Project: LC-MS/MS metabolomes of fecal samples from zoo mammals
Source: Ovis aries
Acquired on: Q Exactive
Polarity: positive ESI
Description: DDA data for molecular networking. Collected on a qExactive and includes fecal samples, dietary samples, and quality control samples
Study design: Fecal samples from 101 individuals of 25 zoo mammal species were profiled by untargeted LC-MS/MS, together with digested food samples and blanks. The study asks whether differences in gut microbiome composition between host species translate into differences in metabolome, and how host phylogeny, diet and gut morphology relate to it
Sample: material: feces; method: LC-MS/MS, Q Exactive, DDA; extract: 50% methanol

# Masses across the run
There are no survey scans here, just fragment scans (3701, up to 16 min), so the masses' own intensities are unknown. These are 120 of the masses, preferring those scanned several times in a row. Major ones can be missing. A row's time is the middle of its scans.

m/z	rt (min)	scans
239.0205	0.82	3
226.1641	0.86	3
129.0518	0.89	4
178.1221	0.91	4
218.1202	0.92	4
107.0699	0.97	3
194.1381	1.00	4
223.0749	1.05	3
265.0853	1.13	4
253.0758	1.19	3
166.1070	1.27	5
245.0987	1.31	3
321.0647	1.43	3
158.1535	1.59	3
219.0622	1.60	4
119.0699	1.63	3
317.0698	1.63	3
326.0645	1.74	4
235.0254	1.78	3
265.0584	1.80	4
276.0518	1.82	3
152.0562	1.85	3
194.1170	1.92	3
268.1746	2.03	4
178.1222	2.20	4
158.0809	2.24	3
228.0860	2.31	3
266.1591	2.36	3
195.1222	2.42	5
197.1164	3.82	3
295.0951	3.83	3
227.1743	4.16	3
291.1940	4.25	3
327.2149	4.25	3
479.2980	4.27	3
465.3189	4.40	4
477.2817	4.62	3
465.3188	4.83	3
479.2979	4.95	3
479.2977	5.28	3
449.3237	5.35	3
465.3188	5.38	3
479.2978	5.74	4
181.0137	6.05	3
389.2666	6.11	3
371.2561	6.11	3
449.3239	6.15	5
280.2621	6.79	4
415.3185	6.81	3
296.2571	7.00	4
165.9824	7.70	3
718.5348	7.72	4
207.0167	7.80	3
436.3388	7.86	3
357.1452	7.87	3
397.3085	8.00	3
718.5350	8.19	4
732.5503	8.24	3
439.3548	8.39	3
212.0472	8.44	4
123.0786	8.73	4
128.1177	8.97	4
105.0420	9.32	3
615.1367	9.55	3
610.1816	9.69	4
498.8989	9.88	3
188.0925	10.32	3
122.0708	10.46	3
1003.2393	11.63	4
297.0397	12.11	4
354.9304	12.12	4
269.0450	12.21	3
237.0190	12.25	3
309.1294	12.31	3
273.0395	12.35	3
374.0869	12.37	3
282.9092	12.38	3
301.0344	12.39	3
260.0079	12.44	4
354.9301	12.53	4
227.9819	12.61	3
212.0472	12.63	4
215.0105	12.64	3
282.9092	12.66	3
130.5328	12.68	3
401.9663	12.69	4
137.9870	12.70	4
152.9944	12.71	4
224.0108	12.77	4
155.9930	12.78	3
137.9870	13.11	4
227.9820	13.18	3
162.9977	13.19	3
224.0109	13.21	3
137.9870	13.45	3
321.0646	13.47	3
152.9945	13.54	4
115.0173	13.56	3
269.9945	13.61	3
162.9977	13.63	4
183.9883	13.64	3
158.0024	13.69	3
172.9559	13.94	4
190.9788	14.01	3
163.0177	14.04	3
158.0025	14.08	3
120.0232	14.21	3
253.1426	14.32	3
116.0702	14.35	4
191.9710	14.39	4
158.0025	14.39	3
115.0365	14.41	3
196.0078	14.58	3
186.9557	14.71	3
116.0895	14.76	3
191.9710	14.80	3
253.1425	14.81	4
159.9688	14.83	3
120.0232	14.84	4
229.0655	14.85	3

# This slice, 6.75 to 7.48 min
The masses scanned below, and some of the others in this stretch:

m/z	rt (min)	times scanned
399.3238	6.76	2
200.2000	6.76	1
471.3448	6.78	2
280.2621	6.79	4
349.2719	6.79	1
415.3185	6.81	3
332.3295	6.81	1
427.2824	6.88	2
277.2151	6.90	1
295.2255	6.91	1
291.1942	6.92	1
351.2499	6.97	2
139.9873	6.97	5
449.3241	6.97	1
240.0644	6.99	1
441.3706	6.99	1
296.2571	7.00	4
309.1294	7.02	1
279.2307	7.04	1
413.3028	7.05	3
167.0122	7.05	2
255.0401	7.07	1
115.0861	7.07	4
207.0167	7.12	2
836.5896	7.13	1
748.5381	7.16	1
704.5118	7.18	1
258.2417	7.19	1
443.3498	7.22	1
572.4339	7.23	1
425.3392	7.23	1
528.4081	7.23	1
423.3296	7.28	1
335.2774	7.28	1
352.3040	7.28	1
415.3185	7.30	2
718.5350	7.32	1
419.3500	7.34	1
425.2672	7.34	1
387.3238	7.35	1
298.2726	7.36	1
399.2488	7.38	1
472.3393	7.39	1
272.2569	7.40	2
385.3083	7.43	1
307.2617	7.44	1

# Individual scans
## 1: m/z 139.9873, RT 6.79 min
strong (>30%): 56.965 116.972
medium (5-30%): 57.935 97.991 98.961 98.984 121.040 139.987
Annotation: Likely inorganic or metal-containing ion.

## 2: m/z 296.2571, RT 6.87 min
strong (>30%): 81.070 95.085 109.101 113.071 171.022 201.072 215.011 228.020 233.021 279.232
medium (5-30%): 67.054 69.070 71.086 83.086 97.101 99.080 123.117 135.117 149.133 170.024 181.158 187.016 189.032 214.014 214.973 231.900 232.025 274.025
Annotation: Composition C18H34NO2+; not identified further. A better scan would help confirm this. Some main peaks are unassigned, so the spectrum may be mixed.

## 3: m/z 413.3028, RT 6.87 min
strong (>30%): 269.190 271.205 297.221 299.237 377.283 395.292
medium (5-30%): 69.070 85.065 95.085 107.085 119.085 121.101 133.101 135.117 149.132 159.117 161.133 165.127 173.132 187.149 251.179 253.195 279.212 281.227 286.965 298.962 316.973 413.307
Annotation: Composition C27H41O3+; not identified further.
Fragment ions:
69.070: C5H9+
85.065: C5H9O+
95.085: C7H11+
107.085: C8H11+
119.085: C9H11+
121.101: C9H13+
133.101: C10H13+
135.117: C10H15+
149.132: C11H17+
159.117: C12H15+
161.133: C12H17+
165.127: C11H17O+
173.132: C13H17+
187.149: C14H19+
251.179: C19H23+
253.195: C19H25+
269.190: C19H25O+
271.205: C19H27O+
281.227: C21H29+
297.221: C21H29O+
299.237: C21H31O+
377.283: C27H37O+
413.307: precursor

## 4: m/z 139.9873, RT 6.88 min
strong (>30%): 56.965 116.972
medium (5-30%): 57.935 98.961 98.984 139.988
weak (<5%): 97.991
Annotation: Likely inorganic or metal-containing ion.

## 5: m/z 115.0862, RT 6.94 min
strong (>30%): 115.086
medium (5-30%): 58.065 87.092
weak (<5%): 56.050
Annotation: C5H11N2O+; most likely C5H10N2O as [M+H]+. No structure assigned.
Structure candidates for C5H10N2O [M+H]+, most likely first:
1,3-Dimethyl-2-imidazolidinone, CN1CCN(C)C1=O: 34%
1-methylpiperazin-2-one, CN1CCNCC1=O: 7%
not listed: 59%
Fragment ions:
56.050: C3H6N+
58.065: C3H8N+
87.092: C4H11N2+
115.086: precursor

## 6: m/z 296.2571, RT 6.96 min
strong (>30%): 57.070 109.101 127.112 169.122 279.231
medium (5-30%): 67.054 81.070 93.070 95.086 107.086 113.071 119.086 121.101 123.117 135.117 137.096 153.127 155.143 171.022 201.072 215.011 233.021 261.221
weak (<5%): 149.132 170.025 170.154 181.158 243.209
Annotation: Composition C18H34NO2+; not identified further.
Fragment ions:
57.070: C4H9+
67.054: C5H7+
81.070: C6H9+
93.070: C7H9+
95.086: C7H11+
107.086: C8H11+
109.101: C8H13+
119.086: C9H11+
121.101: C9H13+
123.117: C9H15+
127.112: C8H15O+
135.117: C10H15+
137.096: C9H13O+
149.132: C11H17+
153.127: C10H17O+
155.143: C10H19O+
169.122: C10H17O2+
170.154: C10H20NO+
181.158: C12H21O+
261.221: C18H29O+
279.231: C18H31O2+

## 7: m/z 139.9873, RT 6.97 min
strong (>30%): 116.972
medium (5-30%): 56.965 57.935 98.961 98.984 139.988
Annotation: Likely inorganic or metal-containing ion.

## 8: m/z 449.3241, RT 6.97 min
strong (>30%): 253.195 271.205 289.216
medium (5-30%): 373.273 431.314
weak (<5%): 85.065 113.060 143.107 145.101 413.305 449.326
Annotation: Composition C27H45O5+; not identified further. Likely class: Steroids and steroid derivatives.
Fragment ions:
113.060: C6H9O2+
271.205: C19H27O+
289.216: C19H29O2+
373.273: C24H37O3+
431.314: C27H43O4+
449.326: precursor

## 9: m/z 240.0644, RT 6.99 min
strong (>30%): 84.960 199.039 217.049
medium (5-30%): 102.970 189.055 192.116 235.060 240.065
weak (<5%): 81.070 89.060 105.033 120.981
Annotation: Reads as calcium adduct ion (CaC8H14N3O3+).

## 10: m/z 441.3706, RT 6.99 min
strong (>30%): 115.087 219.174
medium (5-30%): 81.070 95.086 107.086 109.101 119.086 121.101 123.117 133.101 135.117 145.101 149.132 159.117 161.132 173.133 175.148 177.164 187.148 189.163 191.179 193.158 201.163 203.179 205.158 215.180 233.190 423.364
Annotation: Composition C30H49O2+; not identified further.
Structure candidates for C30H48O2 [M+H]+, most likely first:
Soyaspongenol C, CC1(C)C=CC2(C)CCC3(C)C(=CCC4C5(C)CCC(O)C(C)(CO)C5CCC43C)C2C1: 12%
not listed: 88%
Fragment ions:
81.070: C6H9+
95.086: C7H11+
107.086: C8H11+
109.101: C8H13+
119.086: C9H11+
121.101: C9H13+
123.117: C9H15+
133.101: C10H13+
135.117: C10H15+
145.101: C11H13+
149.132: C11H17+
159.117: C12H15+
161.132: C12H17+
173.133: C13H17+
175.148: C13H19+
177.164: C13H21+
187.148: C14H19+
189.163: C14H21+
191.179: C14H23+
193.158: C13H21O+
201.163: C15H21+
203.179: C15H23+
205.158: C14H21O+
215.180: C16H23+
219.174: C15H23O+
233.190: C16H25O+

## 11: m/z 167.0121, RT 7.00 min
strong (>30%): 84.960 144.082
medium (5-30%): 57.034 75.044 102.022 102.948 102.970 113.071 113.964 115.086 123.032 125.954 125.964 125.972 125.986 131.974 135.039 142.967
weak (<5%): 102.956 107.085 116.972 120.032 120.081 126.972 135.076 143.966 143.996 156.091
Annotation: Likely inorganic or metal-containing ion. A better scan would help confirm this.

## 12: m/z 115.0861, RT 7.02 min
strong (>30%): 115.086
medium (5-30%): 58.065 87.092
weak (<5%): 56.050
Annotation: C5H11N2O+; most likely C5H10N2O as [M+H]+. No structure assigned.
Structure candidates for C5H10N2O [M+H]+, most likely first:
1,3-Dimethyl-2-imidazolidinone, CN1CCN(C)C1=O: 34%
1-methylpiperazin-2-one, CN1CCNCC1=O: 7%
not listed: 59%
Fragment ions:
56.050: C3H6N+
58.065: C3H8N+
87.092: C4H11N2+
115.086: precursor

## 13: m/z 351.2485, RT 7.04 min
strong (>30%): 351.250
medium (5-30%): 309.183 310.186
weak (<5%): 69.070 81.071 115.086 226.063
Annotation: Composition C19H36NaO4+; not identified further. Another ion of the same compound would help confirm this.

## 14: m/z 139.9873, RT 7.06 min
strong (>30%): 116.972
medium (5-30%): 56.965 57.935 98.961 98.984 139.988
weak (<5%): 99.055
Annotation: Likely inorganic or metal-containing ion.

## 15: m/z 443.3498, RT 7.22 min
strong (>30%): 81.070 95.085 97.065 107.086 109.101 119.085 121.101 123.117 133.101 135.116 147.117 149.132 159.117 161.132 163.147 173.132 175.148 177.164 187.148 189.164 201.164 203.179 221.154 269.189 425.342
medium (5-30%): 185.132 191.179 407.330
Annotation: C29H47O3+; most likely C29H46O3 as [M+H]+. No structure assigned.
Fragment ions:
81.070: C6H9+
95.085: C7H11+
97.065: C6H9O+
107.086: C8H11+
109.101: C8H13+
119.085: C9H11+
121.101: C9H13+
123.117: C9H15+
133.101: C10H13+
135.116: C10H15+
147.117: C11H15+
149.132: C11H17+
159.117: C12H15+
161.132: C12H17+
163.147: C12H19+
173.132: C13H17+
175.148: C13H19+
177.164: C13H21+
185.132: C14H17+
187.148: C14H19+
189.164: C14H21+
191.179: C14H23+
201.164: C15H21+
203.179: C15H23+
221.154: C14H21O2+
269.189: C19H25O+
407.330: C29H43O+
425.342: C29H45O2+

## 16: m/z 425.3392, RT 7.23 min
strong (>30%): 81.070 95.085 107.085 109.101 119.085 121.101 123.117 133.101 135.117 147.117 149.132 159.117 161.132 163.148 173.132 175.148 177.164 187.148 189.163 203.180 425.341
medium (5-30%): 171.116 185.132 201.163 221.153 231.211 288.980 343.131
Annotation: Appears at about the same time as scan 15, and together they fit one molecule, C29H46O3, as [M+H]+ there and [M+H-H2O]+ here. So this ion is probably C29H45O2+.
Fragment ions:
81.070: C6H9+
95.085: C7H11+
107.085: C8H11+
109.101: C8H13+
119.085: C9H11+
121.101: C9H13+
123.117: C9H15+
133.101: C10H13+
135.117: C10H15+
147.117: C11H15+
149.132: C11H17+
159.117: C12H15+
161.132: C12H17+
163.148: C12H19+
171.116: C13H15+
173.132: C13H17+
175.148: C13H19+
177.164: C13H21+
185.132: C14H17+
187.148: C14H19+
189.163: C14H21+
201.163: C15H21+
203.180: C15H23+
221.153: C14H21O2+
231.211: C17H27+
425.341: precursor

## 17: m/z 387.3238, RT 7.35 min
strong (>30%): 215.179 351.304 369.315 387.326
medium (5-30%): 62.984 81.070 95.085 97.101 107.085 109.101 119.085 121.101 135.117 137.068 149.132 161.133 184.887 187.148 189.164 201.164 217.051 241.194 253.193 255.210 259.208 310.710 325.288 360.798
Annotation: Composition C26H43O2+; not identified further.
Fragment ions:
81.070: C6H9+
95.085: C7H11+
97.101: C7H13+
107.085: C8H11+
109.101: C8H13+
119.085: C9H11+
121.101: C9H13+
135.117: C10H15+
149.132: C11H17+
161.133: C12H17+
187.148: C14H19+
189.164: C14H21+
201.164: C15H21+
215.179: C16H23+
241.194: C18H25+
255.210: C19H27+
325.288: C24H37+
351.304: C26H39+
369.315: C26H41O+
387.326: precursor

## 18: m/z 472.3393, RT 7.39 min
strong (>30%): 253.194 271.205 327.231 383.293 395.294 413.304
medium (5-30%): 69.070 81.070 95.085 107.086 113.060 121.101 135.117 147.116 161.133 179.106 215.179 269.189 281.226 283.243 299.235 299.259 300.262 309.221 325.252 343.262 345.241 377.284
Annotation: Best ion formula, uncertain: C29H46NO4+. Another ion of the same compound would help confirm this.
Fragment ions:
69.070: C5H9+
81.070: C6H9+
95.085: C7H11+
107.086: C8H11+
113.060: C6H9O2+
121.101: C9H13+
135.117: C10H15+
147.116: C11H15+
161.133: C12H17+
179.106: C11H15O2+
215.179: C16H23+
253.194: C19H25+
269.189: C19H25O+
271.205: C19H27O+
281.226: C21H29+
283.243: C21H31+
309.221: C22H29O+
325.252: C23H33O+
327.231: C22H31O2+
343.262: C23H35O2+
345.241: C22H33O3+
377.284: C27H37O+
395.294: C27H39O2+
413.304: C27H41O3+

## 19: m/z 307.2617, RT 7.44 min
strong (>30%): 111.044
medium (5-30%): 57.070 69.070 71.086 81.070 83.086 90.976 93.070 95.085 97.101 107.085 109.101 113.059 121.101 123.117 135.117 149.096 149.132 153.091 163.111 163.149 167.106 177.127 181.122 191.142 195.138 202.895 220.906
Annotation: Composition C20H35O2+; not identified further.
Fragment ions:
57.070: C4H9+
69.070: C5H9+
71.086: C5H11+
81.070: C6H9+
83.086: C6H11+
93.070: C7H9+
95.085: C7H11+
97.101: C7H13+
107.085: C8H11+
109.101: C8H13+
111.044: C6H7O2+
113.059: C6H9O2+
121.101: C9H13+
123.117: C9H15+
135.117: C10H15+
149.096: C10H13O+
149.132: C11H17+
153.091: C9H13O2+
163.111: C11H15O+
163.149: C12H19+
167.106: C10H15O2+
177.127: C12H17O+
181.122: C11H17O2+
191.142: C13H19O+
195.138: C12H19O2+

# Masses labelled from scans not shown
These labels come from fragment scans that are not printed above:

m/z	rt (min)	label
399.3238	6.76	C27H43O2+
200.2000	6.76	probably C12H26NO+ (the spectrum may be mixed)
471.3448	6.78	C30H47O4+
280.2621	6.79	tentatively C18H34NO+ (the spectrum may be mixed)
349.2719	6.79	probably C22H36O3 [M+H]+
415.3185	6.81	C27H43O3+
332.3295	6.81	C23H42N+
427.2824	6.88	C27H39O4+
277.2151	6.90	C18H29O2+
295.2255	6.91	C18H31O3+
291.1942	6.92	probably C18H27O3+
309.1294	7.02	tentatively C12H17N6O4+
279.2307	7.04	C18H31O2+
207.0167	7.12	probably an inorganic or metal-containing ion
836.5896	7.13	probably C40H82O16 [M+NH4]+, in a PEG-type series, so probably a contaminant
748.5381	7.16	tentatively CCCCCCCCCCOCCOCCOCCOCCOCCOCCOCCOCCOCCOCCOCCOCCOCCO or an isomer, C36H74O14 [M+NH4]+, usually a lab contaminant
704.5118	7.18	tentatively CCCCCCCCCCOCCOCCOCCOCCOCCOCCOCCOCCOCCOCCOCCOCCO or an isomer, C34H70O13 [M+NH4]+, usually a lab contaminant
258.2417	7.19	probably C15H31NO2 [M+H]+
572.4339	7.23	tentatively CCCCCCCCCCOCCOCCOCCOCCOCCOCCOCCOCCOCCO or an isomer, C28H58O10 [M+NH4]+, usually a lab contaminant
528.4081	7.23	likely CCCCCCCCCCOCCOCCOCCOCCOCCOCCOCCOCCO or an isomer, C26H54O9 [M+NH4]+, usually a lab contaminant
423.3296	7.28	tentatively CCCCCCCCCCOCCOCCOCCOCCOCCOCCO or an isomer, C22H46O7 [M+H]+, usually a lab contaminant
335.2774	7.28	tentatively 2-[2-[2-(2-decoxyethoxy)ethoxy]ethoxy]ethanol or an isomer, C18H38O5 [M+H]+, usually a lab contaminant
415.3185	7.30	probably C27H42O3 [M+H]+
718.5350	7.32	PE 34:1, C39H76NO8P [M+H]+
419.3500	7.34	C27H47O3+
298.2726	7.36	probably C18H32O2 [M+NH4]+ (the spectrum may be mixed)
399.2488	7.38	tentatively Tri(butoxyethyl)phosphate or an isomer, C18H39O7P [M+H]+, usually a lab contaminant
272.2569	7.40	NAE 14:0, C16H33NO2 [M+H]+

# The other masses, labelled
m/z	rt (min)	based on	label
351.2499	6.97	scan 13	probably C19H36NaO4+
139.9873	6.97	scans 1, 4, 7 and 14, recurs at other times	probably an inorganic or metal-containing ion (perhaps background, or a peak's tail)
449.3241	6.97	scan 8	C27H45O5+
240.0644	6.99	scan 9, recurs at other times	probably a calcium adduct ion (perhaps background, or a peak's tail)
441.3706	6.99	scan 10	C30H49O2+
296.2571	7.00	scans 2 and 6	probably C18H34NO2+ (the spectrum may be mixed)
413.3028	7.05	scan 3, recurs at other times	C27H41O3+ (perhaps background, or a peak's tail)
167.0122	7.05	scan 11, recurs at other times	probably an inorganic or metal-containing ion (perhaps background, or a peak's tail)
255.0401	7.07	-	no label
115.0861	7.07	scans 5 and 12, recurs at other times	probably C5H10N2O [M+H]+ (perhaps background, or a peak's tail)
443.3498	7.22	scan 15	probably C29H46O3 [M+H]+
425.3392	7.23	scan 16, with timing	probably [M+H-H2O]+ of the molecule that gives 443.3498 (C29H46O3)
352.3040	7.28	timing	probably [M+NH4]+ of the molecule that gives 335.2774 (C18H38O5), usually a lab contaminant
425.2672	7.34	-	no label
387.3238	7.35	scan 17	C26H43O2+
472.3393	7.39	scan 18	tentatively C29H46NO4+
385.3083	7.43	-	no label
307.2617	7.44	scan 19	C20H35O2+

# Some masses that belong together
- At 7.22 min, 2 masses probably come from one molecule, C29H46O3: 443.3498 [M+H]+ and 425.3392 [M+H-H2O]+.
- At 7.28 min, 2 masses probably come from one molecule, tentatively 2-[2-[2-(2-decoxyethoxy)ethoxy]ethoxy]ethanol or an isomer (C18H38O5), usually a lab contaminant: 335.2774 [M+H]+ and 352.3040 [M+NH4]+.